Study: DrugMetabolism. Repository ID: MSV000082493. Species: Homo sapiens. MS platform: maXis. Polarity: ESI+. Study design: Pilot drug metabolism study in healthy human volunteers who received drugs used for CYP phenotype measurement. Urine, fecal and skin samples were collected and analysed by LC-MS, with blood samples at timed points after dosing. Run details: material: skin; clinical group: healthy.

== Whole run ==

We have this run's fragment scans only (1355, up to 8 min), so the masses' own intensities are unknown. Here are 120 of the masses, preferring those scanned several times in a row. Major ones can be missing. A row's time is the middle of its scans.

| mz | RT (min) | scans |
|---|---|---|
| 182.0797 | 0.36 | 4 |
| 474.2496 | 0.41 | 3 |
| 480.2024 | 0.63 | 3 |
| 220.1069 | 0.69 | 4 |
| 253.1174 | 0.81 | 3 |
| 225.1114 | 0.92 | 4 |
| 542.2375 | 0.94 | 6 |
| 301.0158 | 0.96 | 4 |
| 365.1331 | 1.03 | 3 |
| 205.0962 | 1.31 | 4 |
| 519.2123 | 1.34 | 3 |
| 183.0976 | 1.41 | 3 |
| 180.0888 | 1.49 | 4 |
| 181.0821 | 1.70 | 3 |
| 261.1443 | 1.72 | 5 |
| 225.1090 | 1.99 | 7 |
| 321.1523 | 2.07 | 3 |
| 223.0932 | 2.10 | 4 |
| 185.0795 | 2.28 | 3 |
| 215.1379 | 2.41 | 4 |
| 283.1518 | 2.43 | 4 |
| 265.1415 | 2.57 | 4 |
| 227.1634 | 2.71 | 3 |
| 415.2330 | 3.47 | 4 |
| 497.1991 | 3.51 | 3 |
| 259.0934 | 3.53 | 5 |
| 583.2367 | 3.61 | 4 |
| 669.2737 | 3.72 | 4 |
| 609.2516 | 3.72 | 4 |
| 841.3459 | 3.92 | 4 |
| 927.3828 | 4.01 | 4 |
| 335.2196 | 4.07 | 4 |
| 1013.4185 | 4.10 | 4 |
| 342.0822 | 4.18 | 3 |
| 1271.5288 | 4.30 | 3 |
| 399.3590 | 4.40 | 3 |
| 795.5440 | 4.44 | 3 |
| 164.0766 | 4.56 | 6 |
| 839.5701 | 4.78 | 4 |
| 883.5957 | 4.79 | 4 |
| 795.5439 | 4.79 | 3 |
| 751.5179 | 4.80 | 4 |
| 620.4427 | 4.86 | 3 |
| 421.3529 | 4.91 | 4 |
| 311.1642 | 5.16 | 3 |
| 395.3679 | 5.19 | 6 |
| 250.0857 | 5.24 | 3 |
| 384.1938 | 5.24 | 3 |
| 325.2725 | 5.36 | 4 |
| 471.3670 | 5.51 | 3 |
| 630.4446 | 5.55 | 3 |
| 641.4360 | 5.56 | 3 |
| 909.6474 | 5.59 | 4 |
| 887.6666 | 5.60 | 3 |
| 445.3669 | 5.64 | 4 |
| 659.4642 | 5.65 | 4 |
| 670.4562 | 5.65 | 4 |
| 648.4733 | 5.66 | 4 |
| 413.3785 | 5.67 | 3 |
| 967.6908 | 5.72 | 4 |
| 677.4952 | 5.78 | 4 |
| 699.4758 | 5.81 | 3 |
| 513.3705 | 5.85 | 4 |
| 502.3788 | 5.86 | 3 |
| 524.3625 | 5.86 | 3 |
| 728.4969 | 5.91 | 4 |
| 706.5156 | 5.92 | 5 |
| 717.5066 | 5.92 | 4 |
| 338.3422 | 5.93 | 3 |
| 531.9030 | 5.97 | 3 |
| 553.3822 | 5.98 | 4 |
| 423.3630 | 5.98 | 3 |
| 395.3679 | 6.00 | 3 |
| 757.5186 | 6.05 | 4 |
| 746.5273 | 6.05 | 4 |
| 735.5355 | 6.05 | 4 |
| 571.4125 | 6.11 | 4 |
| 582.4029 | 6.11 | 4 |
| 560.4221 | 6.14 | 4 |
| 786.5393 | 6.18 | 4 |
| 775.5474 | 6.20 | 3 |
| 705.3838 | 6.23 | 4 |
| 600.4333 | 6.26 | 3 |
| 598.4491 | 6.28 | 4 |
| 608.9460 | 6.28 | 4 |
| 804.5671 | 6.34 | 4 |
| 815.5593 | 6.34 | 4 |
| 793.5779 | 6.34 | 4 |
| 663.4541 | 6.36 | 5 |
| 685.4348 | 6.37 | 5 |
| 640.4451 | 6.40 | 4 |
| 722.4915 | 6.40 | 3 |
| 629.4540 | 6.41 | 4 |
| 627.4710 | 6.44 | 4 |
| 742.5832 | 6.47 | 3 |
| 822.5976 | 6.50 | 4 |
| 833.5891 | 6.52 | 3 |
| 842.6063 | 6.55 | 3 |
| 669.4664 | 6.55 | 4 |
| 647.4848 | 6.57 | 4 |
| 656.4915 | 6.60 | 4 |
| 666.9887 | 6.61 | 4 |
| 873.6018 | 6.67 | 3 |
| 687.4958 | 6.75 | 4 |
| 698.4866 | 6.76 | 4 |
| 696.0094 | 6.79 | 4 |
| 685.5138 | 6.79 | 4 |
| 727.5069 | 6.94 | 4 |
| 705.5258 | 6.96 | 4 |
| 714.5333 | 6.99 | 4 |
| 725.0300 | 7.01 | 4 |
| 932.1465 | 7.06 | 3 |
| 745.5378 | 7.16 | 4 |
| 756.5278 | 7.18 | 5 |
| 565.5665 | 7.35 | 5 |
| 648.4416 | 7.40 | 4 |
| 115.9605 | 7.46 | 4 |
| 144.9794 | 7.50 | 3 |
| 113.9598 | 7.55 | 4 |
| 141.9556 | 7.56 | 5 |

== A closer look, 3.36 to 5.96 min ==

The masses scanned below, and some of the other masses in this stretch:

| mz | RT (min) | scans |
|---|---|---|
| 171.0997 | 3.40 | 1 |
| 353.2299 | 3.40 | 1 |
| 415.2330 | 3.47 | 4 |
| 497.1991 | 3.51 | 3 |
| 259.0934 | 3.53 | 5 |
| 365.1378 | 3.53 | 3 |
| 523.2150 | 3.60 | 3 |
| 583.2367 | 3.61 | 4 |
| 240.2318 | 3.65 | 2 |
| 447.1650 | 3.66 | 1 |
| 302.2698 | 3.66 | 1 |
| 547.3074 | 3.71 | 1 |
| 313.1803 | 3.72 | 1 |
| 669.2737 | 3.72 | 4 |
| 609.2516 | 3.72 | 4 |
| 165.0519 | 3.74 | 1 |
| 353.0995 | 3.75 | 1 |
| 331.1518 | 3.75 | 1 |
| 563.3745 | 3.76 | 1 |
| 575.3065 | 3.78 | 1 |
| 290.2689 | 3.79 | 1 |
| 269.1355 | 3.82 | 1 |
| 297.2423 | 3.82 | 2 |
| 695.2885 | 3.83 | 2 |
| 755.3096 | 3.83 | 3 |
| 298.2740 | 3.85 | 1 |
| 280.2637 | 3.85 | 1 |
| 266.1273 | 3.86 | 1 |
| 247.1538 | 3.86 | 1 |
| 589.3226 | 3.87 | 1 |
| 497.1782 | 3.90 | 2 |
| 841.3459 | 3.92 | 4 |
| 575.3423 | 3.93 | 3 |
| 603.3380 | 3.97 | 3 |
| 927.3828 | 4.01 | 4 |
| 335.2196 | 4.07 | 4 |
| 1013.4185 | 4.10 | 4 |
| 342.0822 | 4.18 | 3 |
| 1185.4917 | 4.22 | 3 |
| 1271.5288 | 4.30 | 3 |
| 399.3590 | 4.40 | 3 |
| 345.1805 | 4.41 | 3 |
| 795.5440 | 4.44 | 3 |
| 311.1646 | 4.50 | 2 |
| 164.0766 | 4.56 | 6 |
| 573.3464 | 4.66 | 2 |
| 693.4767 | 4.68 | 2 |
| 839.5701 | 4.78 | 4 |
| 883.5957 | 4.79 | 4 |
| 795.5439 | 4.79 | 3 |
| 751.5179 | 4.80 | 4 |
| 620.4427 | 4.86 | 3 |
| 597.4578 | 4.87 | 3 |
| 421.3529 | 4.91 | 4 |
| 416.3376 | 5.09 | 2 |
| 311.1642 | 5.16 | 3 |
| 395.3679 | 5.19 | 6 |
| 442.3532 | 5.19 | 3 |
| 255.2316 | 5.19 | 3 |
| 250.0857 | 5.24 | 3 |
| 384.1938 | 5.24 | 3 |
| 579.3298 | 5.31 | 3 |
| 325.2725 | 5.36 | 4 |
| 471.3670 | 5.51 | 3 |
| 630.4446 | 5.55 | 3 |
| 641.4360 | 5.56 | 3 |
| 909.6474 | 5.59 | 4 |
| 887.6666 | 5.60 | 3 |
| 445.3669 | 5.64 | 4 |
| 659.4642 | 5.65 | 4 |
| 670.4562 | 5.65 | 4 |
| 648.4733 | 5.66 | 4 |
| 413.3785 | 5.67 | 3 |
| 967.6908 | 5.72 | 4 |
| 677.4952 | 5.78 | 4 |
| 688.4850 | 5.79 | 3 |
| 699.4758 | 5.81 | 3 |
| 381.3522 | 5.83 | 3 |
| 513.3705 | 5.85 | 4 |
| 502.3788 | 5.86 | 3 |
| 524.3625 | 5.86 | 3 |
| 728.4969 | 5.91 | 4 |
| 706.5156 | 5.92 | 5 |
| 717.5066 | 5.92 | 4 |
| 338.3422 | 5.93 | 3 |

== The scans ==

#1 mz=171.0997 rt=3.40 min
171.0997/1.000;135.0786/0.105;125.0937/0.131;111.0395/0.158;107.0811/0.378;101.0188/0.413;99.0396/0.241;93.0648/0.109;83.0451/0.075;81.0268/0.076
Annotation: The ion is C9H15O3+. A better scan would help confirm this. Much of the strong signal is not assigned to this ion.

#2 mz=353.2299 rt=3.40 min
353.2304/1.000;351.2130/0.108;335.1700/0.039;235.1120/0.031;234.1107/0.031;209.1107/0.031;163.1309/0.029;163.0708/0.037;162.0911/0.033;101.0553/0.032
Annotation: By mass alone: 163.1309 C8H19O3+.

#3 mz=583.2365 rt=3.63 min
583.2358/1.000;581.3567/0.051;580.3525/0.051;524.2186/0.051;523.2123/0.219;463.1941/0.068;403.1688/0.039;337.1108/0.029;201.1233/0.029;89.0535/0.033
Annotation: Tentative composition C26H40NaO13+. A better scan would help confirm this.
Fragment ions: m/z 201.1233 C12H18NaO+ | m/z 403.1688 C20H28NaO7+ (C6H12O6 lost) | m/z 523.2123 C24H36NaO11+ (C2H4O2 lost) | m/z 583.2358 C26H40NaO13+ (precursor)

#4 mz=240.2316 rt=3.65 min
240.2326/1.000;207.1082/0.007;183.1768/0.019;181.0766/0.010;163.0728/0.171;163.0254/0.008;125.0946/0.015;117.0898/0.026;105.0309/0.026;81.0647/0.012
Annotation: Tentative composition C15H30NO+. Possibly formed in the source.

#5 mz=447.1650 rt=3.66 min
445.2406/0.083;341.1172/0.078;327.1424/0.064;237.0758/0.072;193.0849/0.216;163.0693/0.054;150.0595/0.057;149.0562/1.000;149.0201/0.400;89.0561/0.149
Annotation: Tentative composition C23H27O9+. A better scan would help confirm this. Much of the strong signal is not assigned to this ion.

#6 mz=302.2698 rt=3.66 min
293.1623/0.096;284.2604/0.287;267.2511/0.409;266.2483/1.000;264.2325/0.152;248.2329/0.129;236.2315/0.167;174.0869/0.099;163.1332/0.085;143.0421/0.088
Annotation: Tentative composition C17H36NO3+.

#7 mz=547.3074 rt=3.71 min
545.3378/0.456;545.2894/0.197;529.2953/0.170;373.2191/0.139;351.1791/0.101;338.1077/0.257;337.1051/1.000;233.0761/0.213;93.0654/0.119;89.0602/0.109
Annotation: Precursor loses H2O to 529.2953. By mass alone: 89.0602 C4H9O2+.

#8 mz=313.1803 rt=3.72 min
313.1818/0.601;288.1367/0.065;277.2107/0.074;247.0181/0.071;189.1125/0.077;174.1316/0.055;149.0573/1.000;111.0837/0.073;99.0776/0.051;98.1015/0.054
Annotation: Tentative composition C20H25O3+.
Fragment ions: m/z 149.0573 C9H9O2+ (C11H16O lost) | m/z 313.1818 C20H25O3+ (precursor)

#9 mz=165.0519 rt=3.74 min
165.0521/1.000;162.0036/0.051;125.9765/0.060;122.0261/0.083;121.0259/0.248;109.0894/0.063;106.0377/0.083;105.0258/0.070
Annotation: Tentative composition C7H10NaO3+. A better scan would help confirm this.
Possible structures for C7H10O3 [M+Na]+ (probability): 5-Ethyl-3-hydroxy-4-methyl-2(5H)-furanone, (+)-, CCC1OC(=O)C(O)=C1C (0.21) | something else (0.79)
Fragment ions: m/z 121.0259 C5H6NaO2+ (C2H4O lost) | m/z 165.0521 C7H10NaO3+ (precursor)

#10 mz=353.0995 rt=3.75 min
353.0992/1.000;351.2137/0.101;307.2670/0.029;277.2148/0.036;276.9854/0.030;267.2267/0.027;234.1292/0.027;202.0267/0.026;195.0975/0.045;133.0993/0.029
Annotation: Tentative composition C18H18NaO6+. Another ion of the same compound would help confirm this.

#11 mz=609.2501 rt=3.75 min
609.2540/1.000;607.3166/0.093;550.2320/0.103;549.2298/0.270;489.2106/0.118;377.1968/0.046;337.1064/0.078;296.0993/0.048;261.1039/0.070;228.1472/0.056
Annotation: C28H42NaO13+; most likely C28H42O13 as [M+Na]+. No structure assigned. A better scan would help confirm this.
Fragment ions: m/z 337.1064 C11H22NaO10+ | m/z 377.1968 C21H29O6+ | m/z 609.2540 C28H42NaO13+ (precursor)

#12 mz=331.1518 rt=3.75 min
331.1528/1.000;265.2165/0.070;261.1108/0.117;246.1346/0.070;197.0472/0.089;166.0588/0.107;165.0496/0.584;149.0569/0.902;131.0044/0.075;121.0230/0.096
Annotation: Tentative composition C19H23O5+. This spectrum alone may not be enough to confirm it. Much of the strong signal is not assigned to this ion.

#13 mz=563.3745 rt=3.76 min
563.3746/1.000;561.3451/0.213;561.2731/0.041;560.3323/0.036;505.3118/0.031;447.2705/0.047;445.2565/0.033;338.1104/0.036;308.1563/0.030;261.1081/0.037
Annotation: Tentative composition C27H56NaO10+. Another ion of the same compound would help confirm this.

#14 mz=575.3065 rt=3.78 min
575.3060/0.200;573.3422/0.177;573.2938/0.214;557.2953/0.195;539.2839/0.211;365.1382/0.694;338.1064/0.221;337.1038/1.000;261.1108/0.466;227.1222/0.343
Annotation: The ion is C28H47O12+. A better scan would help confirm this. Much of the strong signal is not assigned to this ion.

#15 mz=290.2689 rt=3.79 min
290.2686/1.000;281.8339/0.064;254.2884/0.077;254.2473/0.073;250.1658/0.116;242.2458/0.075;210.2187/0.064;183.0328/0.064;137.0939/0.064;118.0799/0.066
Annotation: Tentative composition C16H36NO3+. A better scan would help confirm this.

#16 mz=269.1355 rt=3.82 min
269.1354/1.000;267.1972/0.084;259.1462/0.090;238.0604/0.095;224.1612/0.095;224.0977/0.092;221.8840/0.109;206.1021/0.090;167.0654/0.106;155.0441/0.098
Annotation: Tentative composition C14H21O5+. A better scan would help confirm this.

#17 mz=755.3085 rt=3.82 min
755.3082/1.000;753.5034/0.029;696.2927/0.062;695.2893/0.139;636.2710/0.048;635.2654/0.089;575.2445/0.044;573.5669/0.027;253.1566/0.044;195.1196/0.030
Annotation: Tentative composition C34H52NaO17+.
Fragment ions: m/z 575.2445 C28H40NaO11+ (C6H12O6 lost) | m/z 755.3082 C34H52NaO17+ (precursor)

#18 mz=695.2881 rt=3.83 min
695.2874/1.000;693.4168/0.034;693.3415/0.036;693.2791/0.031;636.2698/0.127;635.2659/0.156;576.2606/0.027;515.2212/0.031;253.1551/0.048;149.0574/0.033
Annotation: Tentative composition C32H48NaO15+.
Fragment ions: m/z 515.2212 C26H36NaO9+ (C6H12O6 lost) | m/z 695.2874 C32H48NaO15+ (precursor)

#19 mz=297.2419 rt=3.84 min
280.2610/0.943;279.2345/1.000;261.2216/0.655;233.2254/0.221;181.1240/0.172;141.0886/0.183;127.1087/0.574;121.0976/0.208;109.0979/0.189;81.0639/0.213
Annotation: Tentative composition C18H33O3+. Much of the strong signal is not assigned to this ion.

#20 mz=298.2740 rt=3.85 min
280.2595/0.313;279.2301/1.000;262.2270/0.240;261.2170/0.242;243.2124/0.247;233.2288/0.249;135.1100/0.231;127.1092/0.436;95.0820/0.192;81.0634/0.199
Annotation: Tentative composition C18H36NO2+. Much of the strong signal is not assigned to this ion.

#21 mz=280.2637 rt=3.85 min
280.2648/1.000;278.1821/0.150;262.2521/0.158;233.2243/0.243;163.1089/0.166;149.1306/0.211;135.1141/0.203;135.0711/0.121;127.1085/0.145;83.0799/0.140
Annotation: Tentative composition C18H34NO+.

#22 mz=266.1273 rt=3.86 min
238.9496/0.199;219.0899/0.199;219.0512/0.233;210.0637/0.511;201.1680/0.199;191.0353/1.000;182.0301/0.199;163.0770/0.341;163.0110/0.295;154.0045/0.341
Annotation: Precursor loses C4H8 to 210.0637.

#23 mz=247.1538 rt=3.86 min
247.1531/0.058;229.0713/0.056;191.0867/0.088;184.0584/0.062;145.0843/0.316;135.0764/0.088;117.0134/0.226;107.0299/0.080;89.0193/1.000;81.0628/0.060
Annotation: Tentative composition C12H23O5+. A better scan would help confirm this. Much of the strong signal is not assigned to this ion.

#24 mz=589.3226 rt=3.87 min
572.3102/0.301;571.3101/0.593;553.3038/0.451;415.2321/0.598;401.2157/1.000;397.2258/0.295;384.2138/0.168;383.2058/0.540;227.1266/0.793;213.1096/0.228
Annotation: Tentative composition C29H49O12+.
Fragment ions: m/z 213.1096 C11H17O4+ | m/z 227.1266 C12H19O4+ | m/z 383.2058 C20H31O7+ | m/z 401.2157 C20H33O8+ (C9H16O4 lost) | m/z 415.2321 C21H35O8+ (C8H14O4 lost) | m/z 553.3038 C29H45O10+ (2 H2O lost) | m/z 571.3101 C29H47O11+ (H2O lost)

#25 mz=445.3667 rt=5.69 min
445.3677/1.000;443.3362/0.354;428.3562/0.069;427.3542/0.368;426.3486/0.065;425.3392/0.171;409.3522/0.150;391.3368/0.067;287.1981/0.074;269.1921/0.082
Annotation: Tentative composition C29H49O3+.

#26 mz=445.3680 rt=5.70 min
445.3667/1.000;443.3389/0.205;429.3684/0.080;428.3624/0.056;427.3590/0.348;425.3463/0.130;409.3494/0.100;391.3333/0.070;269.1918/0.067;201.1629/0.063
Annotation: Tentative composition C29H49O3+.

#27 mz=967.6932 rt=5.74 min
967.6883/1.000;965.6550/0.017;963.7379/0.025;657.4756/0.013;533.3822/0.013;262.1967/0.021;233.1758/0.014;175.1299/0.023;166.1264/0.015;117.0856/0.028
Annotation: No annotation.

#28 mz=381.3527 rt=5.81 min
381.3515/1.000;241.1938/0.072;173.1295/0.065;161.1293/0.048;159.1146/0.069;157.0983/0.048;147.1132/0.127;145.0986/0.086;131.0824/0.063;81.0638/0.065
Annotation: The ion is C28H45+.

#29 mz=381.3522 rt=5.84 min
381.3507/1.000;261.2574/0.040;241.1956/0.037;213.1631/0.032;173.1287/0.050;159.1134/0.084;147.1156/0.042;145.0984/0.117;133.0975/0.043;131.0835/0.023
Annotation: The ion is C28H45+.

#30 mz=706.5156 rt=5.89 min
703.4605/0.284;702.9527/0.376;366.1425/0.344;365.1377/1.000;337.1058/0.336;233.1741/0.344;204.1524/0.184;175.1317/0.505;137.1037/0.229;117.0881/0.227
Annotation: Tentative composition C41H73NO6P+. Another ion of the same compound would help confirm this.

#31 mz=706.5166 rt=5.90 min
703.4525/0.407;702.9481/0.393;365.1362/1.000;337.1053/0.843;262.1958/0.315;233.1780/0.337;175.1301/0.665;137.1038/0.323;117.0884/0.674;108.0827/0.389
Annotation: Tentative composition C41H73NO6P+. Another ion of the same compound would help confirm this. Much of the strong signal is not assigned to this ion.

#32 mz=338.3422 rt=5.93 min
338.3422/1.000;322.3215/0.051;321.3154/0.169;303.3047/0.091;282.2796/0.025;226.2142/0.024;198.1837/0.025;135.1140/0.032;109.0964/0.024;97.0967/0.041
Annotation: Tentatively the lipid FA 22:1 amide (C22H43NO, [M+H]+).
Fragment ions: m/z 198.1837 C12H24NO+ (C10H20 lost) | m/z 226.2142 C14H28NO+ (C8H16 lost) | m/z 282.2796 C18H36NO+ (C4H8 lost) | m/z 303.3047 C22H39+ (H2O + NH3 lost) | m/z 321.3154 C22H41O+ (NH3 lost) | m/z 338.3422 C22H44NO+ (precursor)

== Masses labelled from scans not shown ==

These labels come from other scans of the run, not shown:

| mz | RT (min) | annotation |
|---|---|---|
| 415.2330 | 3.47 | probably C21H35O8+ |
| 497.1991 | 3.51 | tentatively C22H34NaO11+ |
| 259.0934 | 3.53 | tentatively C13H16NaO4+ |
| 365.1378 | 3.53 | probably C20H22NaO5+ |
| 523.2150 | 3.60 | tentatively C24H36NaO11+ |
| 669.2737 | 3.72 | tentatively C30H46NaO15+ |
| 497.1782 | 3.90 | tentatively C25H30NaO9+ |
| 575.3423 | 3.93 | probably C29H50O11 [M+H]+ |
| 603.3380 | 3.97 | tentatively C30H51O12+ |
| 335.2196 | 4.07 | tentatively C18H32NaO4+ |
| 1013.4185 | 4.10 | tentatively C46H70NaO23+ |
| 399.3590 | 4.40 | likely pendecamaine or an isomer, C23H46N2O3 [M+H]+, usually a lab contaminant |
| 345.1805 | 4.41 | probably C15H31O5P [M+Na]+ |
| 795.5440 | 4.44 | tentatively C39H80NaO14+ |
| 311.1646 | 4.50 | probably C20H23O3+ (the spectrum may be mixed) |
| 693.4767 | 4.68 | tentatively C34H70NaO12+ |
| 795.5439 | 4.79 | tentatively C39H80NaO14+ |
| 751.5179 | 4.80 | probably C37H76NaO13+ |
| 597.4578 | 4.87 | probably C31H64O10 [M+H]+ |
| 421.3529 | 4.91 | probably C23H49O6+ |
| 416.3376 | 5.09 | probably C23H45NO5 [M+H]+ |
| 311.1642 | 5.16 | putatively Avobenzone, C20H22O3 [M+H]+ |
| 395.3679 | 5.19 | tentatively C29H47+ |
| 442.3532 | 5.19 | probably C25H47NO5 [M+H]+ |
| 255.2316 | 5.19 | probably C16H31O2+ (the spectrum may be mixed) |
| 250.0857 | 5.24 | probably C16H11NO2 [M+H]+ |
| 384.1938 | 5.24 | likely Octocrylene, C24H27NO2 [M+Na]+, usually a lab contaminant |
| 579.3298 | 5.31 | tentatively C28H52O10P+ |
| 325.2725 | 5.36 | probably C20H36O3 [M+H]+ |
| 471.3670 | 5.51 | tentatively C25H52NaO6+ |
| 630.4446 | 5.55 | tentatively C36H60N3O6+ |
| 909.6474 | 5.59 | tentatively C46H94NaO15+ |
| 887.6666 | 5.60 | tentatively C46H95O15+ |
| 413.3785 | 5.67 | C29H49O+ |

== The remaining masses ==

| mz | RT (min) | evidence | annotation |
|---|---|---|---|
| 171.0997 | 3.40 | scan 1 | probably C9H15O3+ (the spectrum may be mixed) |
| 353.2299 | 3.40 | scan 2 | unknown |
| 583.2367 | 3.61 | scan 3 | tentatively C26H40NaO13+ |
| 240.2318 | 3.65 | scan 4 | tentatively C15H30NO+ |
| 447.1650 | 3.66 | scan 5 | tentatively C23H27O9+ (the spectrum may be mixed) |
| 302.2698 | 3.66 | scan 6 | tentatively C17H36NO3+ |
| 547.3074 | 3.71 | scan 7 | unknown |
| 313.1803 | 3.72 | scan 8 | tentatively C20H25O3+ |
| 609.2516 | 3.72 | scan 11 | probably C28H42O13 [M+Na]+ |
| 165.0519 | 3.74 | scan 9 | tentatively C7H10NaO3+ |
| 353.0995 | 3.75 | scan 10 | tentatively C18H18NaO6+ |
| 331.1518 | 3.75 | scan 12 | tentatively C19H23O5+ (the spectrum may be mixed) |
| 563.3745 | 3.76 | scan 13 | tentatively C27H56NaO10+ |
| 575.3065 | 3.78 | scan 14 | probably C28H47O12+ (the spectrum may be mixed) |
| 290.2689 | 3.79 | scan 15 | tentatively C16H36NO3+ |
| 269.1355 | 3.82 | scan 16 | tentatively C14H21O5+ |
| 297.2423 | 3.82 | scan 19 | tentatively C18H33O3+ (the spectrum may be mixed) |
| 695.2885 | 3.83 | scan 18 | tentatively C32H48NaO15+ |
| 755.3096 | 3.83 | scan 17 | tentatively C34H52NaO17+ |
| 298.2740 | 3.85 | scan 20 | tentatively C18H36NO2+ (the spectrum may be mixed) |
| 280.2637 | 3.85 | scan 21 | tentatively C18H34NO+ |
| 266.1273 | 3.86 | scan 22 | unknown |
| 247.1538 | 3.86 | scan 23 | tentatively C12H23O5+ (the spectrum may be mixed) |
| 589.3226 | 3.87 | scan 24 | tentatively C29H49O12+ |
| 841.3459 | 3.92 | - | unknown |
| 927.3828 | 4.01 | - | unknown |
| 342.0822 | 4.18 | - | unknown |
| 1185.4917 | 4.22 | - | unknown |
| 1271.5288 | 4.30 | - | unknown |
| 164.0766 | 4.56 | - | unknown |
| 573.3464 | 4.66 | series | probably an ethoxylated polymer, one of a series 44.026 Da apart in neutral mass |
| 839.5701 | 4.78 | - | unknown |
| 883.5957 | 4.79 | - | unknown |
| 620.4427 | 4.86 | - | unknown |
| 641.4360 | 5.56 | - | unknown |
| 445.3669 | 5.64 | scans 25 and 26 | tentatively C29H49O3+ |
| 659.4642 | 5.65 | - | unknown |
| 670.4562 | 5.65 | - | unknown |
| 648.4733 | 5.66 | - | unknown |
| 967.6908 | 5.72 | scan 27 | unknown |
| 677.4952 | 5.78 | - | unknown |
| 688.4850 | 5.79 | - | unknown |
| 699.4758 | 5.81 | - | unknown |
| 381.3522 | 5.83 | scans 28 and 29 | probably C28H45+ |
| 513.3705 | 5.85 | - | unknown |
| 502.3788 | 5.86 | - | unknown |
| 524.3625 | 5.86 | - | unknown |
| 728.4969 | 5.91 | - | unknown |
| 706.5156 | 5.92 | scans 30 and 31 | tentatively C41H73NO6P+ |
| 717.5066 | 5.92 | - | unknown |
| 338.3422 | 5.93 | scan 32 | tentatively FA 22:1 amide, C22H43NO [M+H]+, usually a lab contaminant |